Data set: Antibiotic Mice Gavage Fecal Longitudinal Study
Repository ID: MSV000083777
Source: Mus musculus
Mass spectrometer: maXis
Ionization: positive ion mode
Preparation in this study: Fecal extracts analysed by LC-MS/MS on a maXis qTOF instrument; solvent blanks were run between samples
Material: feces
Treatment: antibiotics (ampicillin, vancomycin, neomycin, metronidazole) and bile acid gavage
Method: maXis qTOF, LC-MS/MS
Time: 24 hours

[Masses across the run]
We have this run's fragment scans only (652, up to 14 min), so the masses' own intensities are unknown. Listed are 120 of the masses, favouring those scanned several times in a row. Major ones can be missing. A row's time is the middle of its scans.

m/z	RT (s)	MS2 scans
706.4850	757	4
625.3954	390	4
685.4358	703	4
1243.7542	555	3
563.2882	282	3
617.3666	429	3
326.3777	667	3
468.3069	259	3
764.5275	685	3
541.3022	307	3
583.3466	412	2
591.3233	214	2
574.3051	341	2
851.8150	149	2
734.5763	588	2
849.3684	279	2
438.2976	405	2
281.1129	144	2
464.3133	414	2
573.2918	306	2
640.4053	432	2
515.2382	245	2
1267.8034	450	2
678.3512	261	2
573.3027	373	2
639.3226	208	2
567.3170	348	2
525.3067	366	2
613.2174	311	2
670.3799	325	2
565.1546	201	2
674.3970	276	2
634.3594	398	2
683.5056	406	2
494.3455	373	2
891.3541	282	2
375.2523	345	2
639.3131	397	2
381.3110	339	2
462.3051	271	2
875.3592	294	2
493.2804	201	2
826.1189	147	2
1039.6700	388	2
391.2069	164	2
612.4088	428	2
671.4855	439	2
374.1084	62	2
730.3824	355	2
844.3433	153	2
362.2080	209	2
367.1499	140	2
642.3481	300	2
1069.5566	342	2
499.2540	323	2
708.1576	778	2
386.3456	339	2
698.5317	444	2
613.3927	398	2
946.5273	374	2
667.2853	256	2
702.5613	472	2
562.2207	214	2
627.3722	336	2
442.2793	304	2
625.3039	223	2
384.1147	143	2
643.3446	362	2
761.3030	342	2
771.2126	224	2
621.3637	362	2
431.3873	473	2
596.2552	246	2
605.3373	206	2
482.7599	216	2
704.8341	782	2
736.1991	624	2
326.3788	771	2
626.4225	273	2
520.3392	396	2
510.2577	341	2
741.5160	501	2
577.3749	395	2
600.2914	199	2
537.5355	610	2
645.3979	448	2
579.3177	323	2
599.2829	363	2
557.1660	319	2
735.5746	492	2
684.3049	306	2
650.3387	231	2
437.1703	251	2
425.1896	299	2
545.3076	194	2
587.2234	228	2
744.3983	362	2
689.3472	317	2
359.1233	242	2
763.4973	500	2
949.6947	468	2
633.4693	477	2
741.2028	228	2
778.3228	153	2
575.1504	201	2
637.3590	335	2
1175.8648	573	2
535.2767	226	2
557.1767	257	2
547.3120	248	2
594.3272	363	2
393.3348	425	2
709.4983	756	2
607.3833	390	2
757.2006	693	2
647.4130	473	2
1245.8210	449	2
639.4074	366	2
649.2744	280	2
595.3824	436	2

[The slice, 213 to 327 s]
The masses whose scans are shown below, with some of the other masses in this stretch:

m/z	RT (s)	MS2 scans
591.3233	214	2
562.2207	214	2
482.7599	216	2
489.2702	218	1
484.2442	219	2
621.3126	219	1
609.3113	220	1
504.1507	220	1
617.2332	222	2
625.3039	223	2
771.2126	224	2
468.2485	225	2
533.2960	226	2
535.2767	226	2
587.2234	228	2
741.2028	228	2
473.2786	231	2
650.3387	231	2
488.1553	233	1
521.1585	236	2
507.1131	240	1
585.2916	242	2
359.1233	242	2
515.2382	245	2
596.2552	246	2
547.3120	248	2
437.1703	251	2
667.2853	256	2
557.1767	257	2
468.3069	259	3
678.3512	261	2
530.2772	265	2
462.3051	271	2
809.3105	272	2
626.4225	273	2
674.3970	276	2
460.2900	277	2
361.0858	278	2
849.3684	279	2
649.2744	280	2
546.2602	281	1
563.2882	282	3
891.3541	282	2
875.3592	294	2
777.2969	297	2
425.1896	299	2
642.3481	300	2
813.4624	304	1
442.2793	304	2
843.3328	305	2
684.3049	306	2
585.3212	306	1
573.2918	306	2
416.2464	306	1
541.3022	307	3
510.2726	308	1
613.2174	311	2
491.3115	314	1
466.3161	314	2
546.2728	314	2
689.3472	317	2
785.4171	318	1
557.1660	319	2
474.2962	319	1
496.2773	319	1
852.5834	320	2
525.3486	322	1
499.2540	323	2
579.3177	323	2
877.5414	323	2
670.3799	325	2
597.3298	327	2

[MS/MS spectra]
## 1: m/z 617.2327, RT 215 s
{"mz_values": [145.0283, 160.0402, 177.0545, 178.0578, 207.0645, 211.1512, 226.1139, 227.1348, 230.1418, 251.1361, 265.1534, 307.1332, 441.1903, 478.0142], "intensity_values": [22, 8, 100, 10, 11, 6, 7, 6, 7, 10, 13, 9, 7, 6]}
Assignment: Ion formula C30H37N2O12+; adduct and structure open. A better scan would help confirm this. Confidence 0.91.
Peak assignments: 441.1903 = C25H29O7+; 307.1332 = C20H19O3+; 265.1534 = C14H21N2O3+; 207.0645 = C11H11O4+; 177.0545 = C10H9O3+; 145.0283 = C9H5O2+

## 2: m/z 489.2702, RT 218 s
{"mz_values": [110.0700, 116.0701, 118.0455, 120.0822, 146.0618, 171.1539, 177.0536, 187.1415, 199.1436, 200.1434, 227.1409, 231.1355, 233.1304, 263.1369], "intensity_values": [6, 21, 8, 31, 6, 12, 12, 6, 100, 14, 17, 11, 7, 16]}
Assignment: Ion formula probably C25H37N4O6+. Confidence 0.55.
Peak assignments: 263.1369 = C14H19N2O3+; 231.1355 = C13H17N3O+•; 227.1409 = C14H17N3+•; 200.1434 = C14H18N+; 199.1436 = C10H19N2O2+; 177.0536 = C10H9O3+; 116.0701 = C5H10NO2+

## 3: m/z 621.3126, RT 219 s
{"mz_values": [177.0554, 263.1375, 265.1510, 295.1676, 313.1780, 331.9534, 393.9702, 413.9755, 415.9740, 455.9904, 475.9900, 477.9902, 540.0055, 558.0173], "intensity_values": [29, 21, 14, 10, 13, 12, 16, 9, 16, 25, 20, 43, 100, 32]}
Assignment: Ion formula probably C30H45N4O10+. This ion alone may not settle the call. Some main peaks are unassigned, so the spectrum may be mixed.

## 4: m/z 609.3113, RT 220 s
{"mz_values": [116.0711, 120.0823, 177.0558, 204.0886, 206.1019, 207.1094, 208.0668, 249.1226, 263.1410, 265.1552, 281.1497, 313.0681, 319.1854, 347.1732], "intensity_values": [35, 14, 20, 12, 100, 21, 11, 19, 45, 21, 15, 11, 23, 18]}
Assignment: Ion C29H45N4O10+, likely [M+H]+ of C29H44N4O10; structure open. A better scan would help confirm this. Confidence 0.81.
Peak assignments: 347.1732 = C19H25NO5+•; 319.1854 = C14H27N2O6+; 281.1497 = C14H21N2O4+; 265.1552 = C14H21N2O3+; 249.1226 = C13H17N2O3+; 207.1094 = C6H15N4O4+; 206.1019 = C8H16NO5+; 204.0886 = C11H12N2O2+•; 116.0711 = C5H10NO2+

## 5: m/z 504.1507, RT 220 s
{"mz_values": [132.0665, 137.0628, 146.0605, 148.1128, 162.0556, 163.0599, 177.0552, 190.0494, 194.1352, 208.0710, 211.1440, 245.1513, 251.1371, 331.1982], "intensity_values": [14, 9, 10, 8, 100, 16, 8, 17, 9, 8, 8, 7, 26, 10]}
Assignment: Ion formula probably C24H26NO11+. A better scan would help confirm this. Confidence 0.77.
Peak assignments: 190.0494 = C10H8NO3+; 177.0552 = C10H9O3+; 162.0556 = C9H8NO2+; 148.1128 = C10H14N+; 146.0605 = C9H8NO+

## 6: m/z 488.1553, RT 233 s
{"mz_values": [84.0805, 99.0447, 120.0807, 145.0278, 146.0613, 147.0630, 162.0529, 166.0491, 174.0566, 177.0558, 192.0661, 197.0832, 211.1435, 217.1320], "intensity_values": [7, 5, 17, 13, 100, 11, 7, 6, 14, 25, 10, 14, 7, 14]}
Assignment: Small ions: 120.0807 C8H10N+, 99.0447 C5H7O2+, 84.0805 C5H10N+. Possible markers: 120.0807 (phenylalanine immonium).

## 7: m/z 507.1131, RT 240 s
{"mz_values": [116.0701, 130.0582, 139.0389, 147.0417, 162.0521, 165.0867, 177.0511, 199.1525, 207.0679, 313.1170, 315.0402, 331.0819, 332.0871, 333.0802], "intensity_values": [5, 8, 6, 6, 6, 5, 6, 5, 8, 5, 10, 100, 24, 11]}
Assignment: Ion formula C23H23O13+; adduct and structure open. Confidence 0.99.
Peak assignments: 333.0802 = C13H17O10+; 331.0819 = C17H15O7+; 139.0389 = C7H7O3+

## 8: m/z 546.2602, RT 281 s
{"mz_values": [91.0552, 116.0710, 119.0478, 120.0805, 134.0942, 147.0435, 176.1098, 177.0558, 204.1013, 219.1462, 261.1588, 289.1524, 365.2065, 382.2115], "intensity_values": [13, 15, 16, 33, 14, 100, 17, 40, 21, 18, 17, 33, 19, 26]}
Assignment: Small ions: 120.0805 C8H10N+, 116.0710 C5H10NO2+. Possible markers: 120.0805 (phenylalanine immonium).

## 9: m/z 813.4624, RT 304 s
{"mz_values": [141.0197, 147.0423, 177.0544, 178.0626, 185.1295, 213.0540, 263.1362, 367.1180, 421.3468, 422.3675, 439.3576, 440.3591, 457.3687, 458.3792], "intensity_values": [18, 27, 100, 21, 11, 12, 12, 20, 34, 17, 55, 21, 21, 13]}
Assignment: Ion formula C42H69O15+; adduct and structure open. Confidence 0.96.
Possible structures for C42H68O15 [M+H]+ (probability): 7% Kudzusaponin SA1, CC1(C)CC2C3=CCC4C5(C)CCC(OC6OC(C(=O)O)C(O)C(O)C6OC6OC(CO)C(O)C(O)C6O)C(C)(CO)C5CCC4(C)C3(C)CCC2(C)C(O)C1O; 4% CC1(CO)CCC2(CO)C(O)CC3(C)C(=CCC4C5(C)CCC(OC6OC(C(=O)O)C(O)C(OC7OC(CO)C(O)C(O)C7O)C6O)C(C)(C)C5CCC43C)C2C1; 89% other
Peak assignments: 457.3687 = C30H49O3+; 439.3576 = C30H47O2+; 421.3468 = C30H45O+; 367.1180 = C21H19O6+; 213.0540 = C13H9O3+; 178.0626 = C10H10O3+•; 177.0544 = C10H9O3+

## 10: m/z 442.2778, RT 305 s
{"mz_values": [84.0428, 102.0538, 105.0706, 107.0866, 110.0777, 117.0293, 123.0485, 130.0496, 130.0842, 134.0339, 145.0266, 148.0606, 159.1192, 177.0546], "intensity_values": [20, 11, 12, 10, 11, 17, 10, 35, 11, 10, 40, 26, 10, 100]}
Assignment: Ion formula probably C23H40NO7+. Confidence 0.77.
Peak assignments: 177.0546 = C10H9O3+; 148.0606 = C5H10NO4+; 130.0496 = C5H8NO3+; 105.0706 = C8H9+; 102.0538 = C4H8NO2+

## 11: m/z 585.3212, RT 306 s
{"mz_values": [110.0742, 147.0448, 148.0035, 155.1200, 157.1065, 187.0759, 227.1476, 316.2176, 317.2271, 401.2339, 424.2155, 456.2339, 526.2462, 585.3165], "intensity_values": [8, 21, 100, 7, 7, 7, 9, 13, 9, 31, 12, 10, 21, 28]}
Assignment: Mass differences fit C3H9N to 526.2462.

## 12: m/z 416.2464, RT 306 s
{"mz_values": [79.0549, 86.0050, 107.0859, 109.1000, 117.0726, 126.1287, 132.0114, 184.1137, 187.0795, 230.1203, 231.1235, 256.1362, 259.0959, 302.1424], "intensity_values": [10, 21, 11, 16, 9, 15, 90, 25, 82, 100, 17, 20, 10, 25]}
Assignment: Ion formula probably C21H38NO5S+. A better scan would help confirm this. Confidence 0.75.
Peak assignments: 302.1424 = C14H24NO4S+; 256.1362 = C13H22NO2S+; 230.1203 = C11H20NO2S+; 187.0795 = C9H15O2S+; 117.0726 = C6H13S+; 109.1000 = C8H13+; 107.0859 = C8H11+; 79.0549 = C6H7+

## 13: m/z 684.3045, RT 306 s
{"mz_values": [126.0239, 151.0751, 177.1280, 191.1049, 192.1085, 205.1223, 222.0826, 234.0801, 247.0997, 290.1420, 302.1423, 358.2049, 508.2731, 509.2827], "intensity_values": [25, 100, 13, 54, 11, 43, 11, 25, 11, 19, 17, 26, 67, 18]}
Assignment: Ion formula probably C33H50NO12S+. Confidence 0.58.
Possible structures for C33H49NO12S [M+H]+ (probability): 14% CC(=CCCC1(C)CCc2cc(OC3OC(C(=O)O)C(O)C(O)C3O)c(C)c(C)c2O1)CCC=C(C)CCC(=O)NCCS(=O)(=O)O (in silico); 86% other
Peak assignments: 508.2731 = C27H42NO6S+; 290.1420 = C13H24NO4S+; 247.0997 = C11H19O4S+; 234.0801 = C9H16NO4S+; 205.1223 = C13H17O2+; 177.1280 = C12H17O+; 151.0751 = C9H11O2+

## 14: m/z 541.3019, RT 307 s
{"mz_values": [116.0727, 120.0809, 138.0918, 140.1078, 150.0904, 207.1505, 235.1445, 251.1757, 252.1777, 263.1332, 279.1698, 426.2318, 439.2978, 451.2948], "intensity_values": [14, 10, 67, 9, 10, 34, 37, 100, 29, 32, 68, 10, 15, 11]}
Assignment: Ion formula probably C29H41N4O6+. A better scan would help confirm this. Confidence 0.73.
Peak assignments: 451.2948 = C28H39N2O3+ (loss of CH2N2O3); 279.1698 = C15H23N2O3+; 263.1332 = C9H19N4O5+; 251.1757 = C14H23N2O2+; 235.1445 = C13H19N2O2+; 150.0904 = C9H12NO+; 140.1078 = C8H14NO+; 138.0918 = C8H12NO+; 120.0809 = C8H10N+

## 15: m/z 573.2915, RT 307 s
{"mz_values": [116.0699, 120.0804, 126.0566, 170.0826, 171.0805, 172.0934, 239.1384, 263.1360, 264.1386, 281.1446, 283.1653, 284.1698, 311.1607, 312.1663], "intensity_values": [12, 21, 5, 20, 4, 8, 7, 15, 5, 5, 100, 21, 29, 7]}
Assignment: Ion formula probably C29H41N4O8+. A better scan would help confirm this. Confidence 0.77.
Peak assignments: 311.1607 = C15H23N2O5+; 283.1653 = C14H23N2O4+; 281.1446 = C9H21N4O6+; 239.1384 = C12H19N2O3+; 170.0826 = C11H10N2+•; 120.0804 = C8H10N+; 116.0699 = C5H10NO2+

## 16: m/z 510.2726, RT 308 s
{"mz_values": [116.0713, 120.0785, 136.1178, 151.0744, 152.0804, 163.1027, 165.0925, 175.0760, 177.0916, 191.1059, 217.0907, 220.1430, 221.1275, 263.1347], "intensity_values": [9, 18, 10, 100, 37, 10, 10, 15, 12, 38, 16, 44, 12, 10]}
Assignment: Small ions: 116.0713 C5H10NO2+.

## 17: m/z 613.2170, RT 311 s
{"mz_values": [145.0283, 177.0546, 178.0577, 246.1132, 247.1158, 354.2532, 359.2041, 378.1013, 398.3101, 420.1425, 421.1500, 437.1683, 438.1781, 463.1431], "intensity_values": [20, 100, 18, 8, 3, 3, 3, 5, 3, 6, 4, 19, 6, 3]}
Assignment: Ion formula probably C34H33N2O9+. Confidence 0.63.
Peak assignments: 437.1683 = C24H25N2O6+; 421.1500 = C21H25O9+; 420.1425 = C24H22NO6+; 246.1132 = C14H16NO3+; 177.0546 = C10H9O3+; 145.0283 = C9H5O2+

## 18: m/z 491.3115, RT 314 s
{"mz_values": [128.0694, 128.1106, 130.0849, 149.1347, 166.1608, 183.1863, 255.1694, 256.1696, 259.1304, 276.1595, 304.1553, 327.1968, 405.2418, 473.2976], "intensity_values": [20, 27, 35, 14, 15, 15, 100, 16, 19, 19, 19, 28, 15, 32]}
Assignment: Ion formula probably C27H43N2O6+. A better scan would help confirm this. Confidence 0.79.
Possible structures for C27H42N2O6 [M+H]+ (probability): 15% CC12CCC(=O)C=C1CCC1C2C(O)CC2(C)C1CCC2(O)C(=O)COC(=O)C(N)CCCCN; 85% other
Peak assignments: 473.2976 = C27H41N2O5+ (loss of H2O); 327.1968 = C21H27O3+; 304.1553 = C17H22NO4+; 276.1595 = C16H22NO3+; 256.1696 = C17H22NO+; 255.1694 = C13H23N2O3+; 183.1863 = C11H23N2+; 128.0694 = C6H10NO2+

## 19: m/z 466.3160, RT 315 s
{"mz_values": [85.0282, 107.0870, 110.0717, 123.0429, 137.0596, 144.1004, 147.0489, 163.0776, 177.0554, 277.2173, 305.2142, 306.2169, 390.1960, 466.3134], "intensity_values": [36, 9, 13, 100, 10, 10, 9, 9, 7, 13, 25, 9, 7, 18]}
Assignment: Ion formula probably C26H44NO6+. Confidence 0.80.
Peak assignments: 466.3134 = C26H44NO6+ precursor; 277.2173 = C18H29O2+; 177.0554 = C10H9O3+; 137.0596 = C8H9O2+; 123.0429 = C7H7O2+; 85.0282 = C4H5O2+

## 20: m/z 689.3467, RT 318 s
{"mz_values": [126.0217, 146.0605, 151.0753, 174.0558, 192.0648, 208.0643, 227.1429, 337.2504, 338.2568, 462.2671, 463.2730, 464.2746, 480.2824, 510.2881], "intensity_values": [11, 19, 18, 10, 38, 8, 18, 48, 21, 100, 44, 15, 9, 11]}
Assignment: Ion formula probably C36H53N2O9S+. Confidence 0.53.
Possible structures for C36H52N2O9S [M+H]+ (probability): 16% CC(CCC(=O)NCCS(=O)(=O)O)C1CCC2C3C(O)CC4CC(OC(=O)CC5C(=O)Nc6ccccc65)CCC4(C)C3CC(O)C12C (in silico); 84% other
Peak assignments: 510.2881 = C27H44NO6S+; 338.2568 = C19H34N2O3+•; 227.1429 = C16H19O+; 208.0643 = C7H14NO4S+; 192.0648 = C10H10NO3+; 151.0753 = C9H11O2+; 146.0605 = C9H8NO+; 126.0217 = C2H8NO3S+

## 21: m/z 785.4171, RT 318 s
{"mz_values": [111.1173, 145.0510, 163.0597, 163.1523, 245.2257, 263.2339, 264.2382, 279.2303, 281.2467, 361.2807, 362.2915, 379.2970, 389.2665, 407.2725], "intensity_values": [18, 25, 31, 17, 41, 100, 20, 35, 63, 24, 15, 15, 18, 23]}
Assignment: Ion formula probably C36H65O18+. A better scan would help confirm this. Confidence 0.83.
Possible structures for C36H64O18 [M+H]+ (probability): 5% 17-[(O-glucosyl-(1->2)-glucosyl)oxy]-oleate-glucoside, CC(CCCCCCC=CCCCCCCCC(=O)OC1OC(CO)C(O)C(O)C1O)OC1OC(CO)C(O)C(O)C1OC1OC(CO)C(O)C(O)C1O; 5% CC(CCCCCCC=CCCCCCCCC(=O)OCC1OC(O)C(O)C(O)C1O)OC1OC(CO)C(O)C(O)C1OC1OC(CO)C(O)C(O)C1O; 4% CCCC(O)CC(=O)OCC1OC(OC2C(COC(C)=O)OC(OCC(O)CCCCCCCCCCCCC(O)C(=O)O)C(O)C2O)C(O)C(O)C1O; 86% other
Peak assignments: 407.2725 = C31H35+; 389.2665 = C24H37O4+; 379.2970 = C27H39O+; 281.2467 = C18H33O2+; 279.2303 = C18H31O2+; 245.2257 = C18H29+; 163.0597 = C6H11O5+; 111.1173 = C8H15+

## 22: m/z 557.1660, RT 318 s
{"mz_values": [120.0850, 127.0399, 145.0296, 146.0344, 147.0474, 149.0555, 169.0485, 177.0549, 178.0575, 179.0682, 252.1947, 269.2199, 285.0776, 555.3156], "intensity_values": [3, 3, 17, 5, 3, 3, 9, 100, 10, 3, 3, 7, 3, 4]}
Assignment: Ion formula probably C28H29O12+. A better scan would help confirm this. Confidence 0.74.
Peak assignments: 177.0549 = C10H9O3+; 169.0485 = C8H9O4+

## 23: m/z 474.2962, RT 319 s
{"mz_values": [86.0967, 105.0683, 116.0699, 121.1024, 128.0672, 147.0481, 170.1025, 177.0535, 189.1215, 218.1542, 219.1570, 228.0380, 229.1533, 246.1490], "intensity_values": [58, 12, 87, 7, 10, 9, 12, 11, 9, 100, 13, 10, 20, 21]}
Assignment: Ion formula probably C26H40N3O5+. A better scan would help confirm this. Confidence 0.78.
Peak assignments: 246.1490 = C15H20NO2+; 229.1533 = C11H21N2O3+; 218.1542 = C14H20NO+; 177.0535 = C10H9O3+; 116.0699 = C5H10NO2+; 86.0967 = C5H12N+

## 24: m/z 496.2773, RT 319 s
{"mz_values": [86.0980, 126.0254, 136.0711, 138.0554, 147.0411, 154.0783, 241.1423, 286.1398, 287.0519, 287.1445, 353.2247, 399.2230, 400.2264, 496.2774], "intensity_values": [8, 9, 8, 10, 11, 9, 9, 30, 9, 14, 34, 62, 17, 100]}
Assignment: Ion C26H39N3NaO5+, likely [M+Na]+ of C26H39N3O5; structure open. Confidence 0.82. Class: Carboxylic acids and derivatives. This ion alone may not settle the call.
Peak assignments: 496.2774 = C26H39N3NaO5+ precursor; 399.2230 = C21H32N2NaO4+ (loss of C5H7NO); 287.0519 = C11H10N3NaO5+•; 241.1423 = C13H21O4+; 154.0783 = C12H10+•; 147.0411 = C7H8NaO2+; 138.0554 = C7H8NO2+; 136.0711 = C3H10N3O3+

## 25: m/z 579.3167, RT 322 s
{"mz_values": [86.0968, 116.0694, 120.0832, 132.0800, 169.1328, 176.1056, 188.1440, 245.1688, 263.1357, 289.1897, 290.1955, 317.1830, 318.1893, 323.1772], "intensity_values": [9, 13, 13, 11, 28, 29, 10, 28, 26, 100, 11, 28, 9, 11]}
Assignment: Ion C32H43N4O6+, likely [M+H]+ of C32H42N4O6; structure open. Confidence 0.79.
Peak assignments: 323.1772 = C25H23+; 289.1897 = C17H25N2O2+; 263.1357 = C9H19N4O5+; 188.1440 = C13H18N+; 169.1328 = C9H17N2O+; 132.0800 = C9H10N+; 86.0968 = C5H12N+

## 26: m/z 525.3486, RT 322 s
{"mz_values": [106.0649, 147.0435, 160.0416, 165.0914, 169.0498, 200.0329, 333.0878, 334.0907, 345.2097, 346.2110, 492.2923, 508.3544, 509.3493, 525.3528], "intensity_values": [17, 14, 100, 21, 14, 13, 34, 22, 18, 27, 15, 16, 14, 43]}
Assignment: Small ions: 106.0649 C7H8N+.

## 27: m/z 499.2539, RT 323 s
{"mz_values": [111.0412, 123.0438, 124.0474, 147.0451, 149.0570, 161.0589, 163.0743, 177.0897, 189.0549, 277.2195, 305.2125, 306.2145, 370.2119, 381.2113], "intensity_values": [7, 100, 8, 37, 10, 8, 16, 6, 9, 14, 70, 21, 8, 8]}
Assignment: Ion C25H39O10+, likely [M+H]+ of C25H38O10; structure open. Confidence 0.91.
Peak assignments: 381.2113 = C17H33O9+; 305.2125 = C19H29O3+; 189.0549 = C11H9O3+; 177.0897 = C11H13O2+; 163.0743 = C10H11O2+; 161.0589 = C10H9O2+; 123.0438 = C7H7O2+

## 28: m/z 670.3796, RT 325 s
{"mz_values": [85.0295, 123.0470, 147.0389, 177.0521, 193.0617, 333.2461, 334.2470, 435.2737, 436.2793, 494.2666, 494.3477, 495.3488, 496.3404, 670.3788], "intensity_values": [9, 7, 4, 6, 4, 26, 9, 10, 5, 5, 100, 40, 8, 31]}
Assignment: Ion C34H56NO12+, likely [M+H]+ of C34H55NO12; structure open. Confidence 0.86.
Possible structures for C34H55NO12 [M+H]+ (probability): 22% C[N+](C)(C)CC(CC(=O)[O-])OC(=O)CCCCCCCCCCCCCCc1cc(O)cc(OC2OC(C(=O)O)C(O)C(O)C2O)c1 (in silico); 78% other
Peak assignments: 670.3788 = C34H56NO12+ precursor; 496.3404 = C31H46NO4+; 494.3477 = C28H48NO6+; 435.2737 = C25H39O6+; 333.2461 = C24H31N+•

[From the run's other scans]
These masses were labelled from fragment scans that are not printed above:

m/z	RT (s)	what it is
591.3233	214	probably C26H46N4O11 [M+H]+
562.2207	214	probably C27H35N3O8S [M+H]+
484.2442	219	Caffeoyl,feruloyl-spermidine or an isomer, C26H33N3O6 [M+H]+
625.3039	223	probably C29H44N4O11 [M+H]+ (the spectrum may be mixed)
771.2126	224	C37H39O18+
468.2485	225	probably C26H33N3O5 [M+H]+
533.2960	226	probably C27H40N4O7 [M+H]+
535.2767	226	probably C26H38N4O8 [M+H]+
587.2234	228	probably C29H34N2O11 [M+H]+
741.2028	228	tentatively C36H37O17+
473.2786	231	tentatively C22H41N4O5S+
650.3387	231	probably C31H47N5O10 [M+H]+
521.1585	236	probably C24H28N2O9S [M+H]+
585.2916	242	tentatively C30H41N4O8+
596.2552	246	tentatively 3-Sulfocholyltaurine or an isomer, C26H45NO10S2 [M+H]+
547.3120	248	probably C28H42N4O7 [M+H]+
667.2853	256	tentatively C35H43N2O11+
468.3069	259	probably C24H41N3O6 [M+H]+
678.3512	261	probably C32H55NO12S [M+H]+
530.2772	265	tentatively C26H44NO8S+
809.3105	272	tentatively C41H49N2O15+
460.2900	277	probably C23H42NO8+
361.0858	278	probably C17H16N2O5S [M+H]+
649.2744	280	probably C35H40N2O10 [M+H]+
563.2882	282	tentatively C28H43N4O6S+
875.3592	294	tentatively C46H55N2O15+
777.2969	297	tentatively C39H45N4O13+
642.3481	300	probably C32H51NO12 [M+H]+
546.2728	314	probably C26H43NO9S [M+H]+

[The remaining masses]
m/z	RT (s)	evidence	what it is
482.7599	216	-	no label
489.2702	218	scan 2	tentatively C25H37N4O6+
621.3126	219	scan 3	tentatively C30H45N4O10+ (the spectrum may be mixed)
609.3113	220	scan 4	probably C29H44N4O10 [M+H]+
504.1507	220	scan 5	tentatively C24H26NO11+
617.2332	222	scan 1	probably C30H37N2O12+
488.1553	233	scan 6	no label
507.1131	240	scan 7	C23H23O13+
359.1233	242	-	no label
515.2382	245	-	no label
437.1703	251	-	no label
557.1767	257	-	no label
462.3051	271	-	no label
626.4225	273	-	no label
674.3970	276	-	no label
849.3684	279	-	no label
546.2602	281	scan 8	no label
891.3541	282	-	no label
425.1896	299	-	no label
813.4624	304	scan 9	C42H69O15+
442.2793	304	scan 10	tentatively C23H40NO7+
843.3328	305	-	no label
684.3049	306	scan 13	tentatively C33H50NO12S+
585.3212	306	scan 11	no label
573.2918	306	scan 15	tentatively C29H41N4O8+
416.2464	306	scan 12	tentatively C21H38NO5S+
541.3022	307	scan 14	tentatively C29H41N4O6+
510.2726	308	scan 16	no label
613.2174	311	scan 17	tentatively C34H33N2O9+
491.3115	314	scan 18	tentatively C27H43N2O6+
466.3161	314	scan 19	tentatively C26H44NO6+
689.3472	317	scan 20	tentatively C36H53N2O9S+
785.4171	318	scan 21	tentatively C36H65O18+
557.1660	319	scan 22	tentatively C28H29O12+
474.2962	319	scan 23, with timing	probably [M+H]+ of the molecule that gives 496.2773 (C26H39N3O5)
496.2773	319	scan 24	probably C26H39N3O5 [M+Na]+
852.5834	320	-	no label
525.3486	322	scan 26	no label
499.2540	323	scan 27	probably C25H38O10 [M+H]+
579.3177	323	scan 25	probably C32H42N4O6 [M+H]+
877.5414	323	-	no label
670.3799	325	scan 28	probably C34H55NO12 [M+H]+
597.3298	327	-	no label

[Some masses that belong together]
- At 319 s, 2 masses probably come from one molecule, C26H39N3O5: 496.2773 [M+Na]+ and 474.2962 [M+H]+.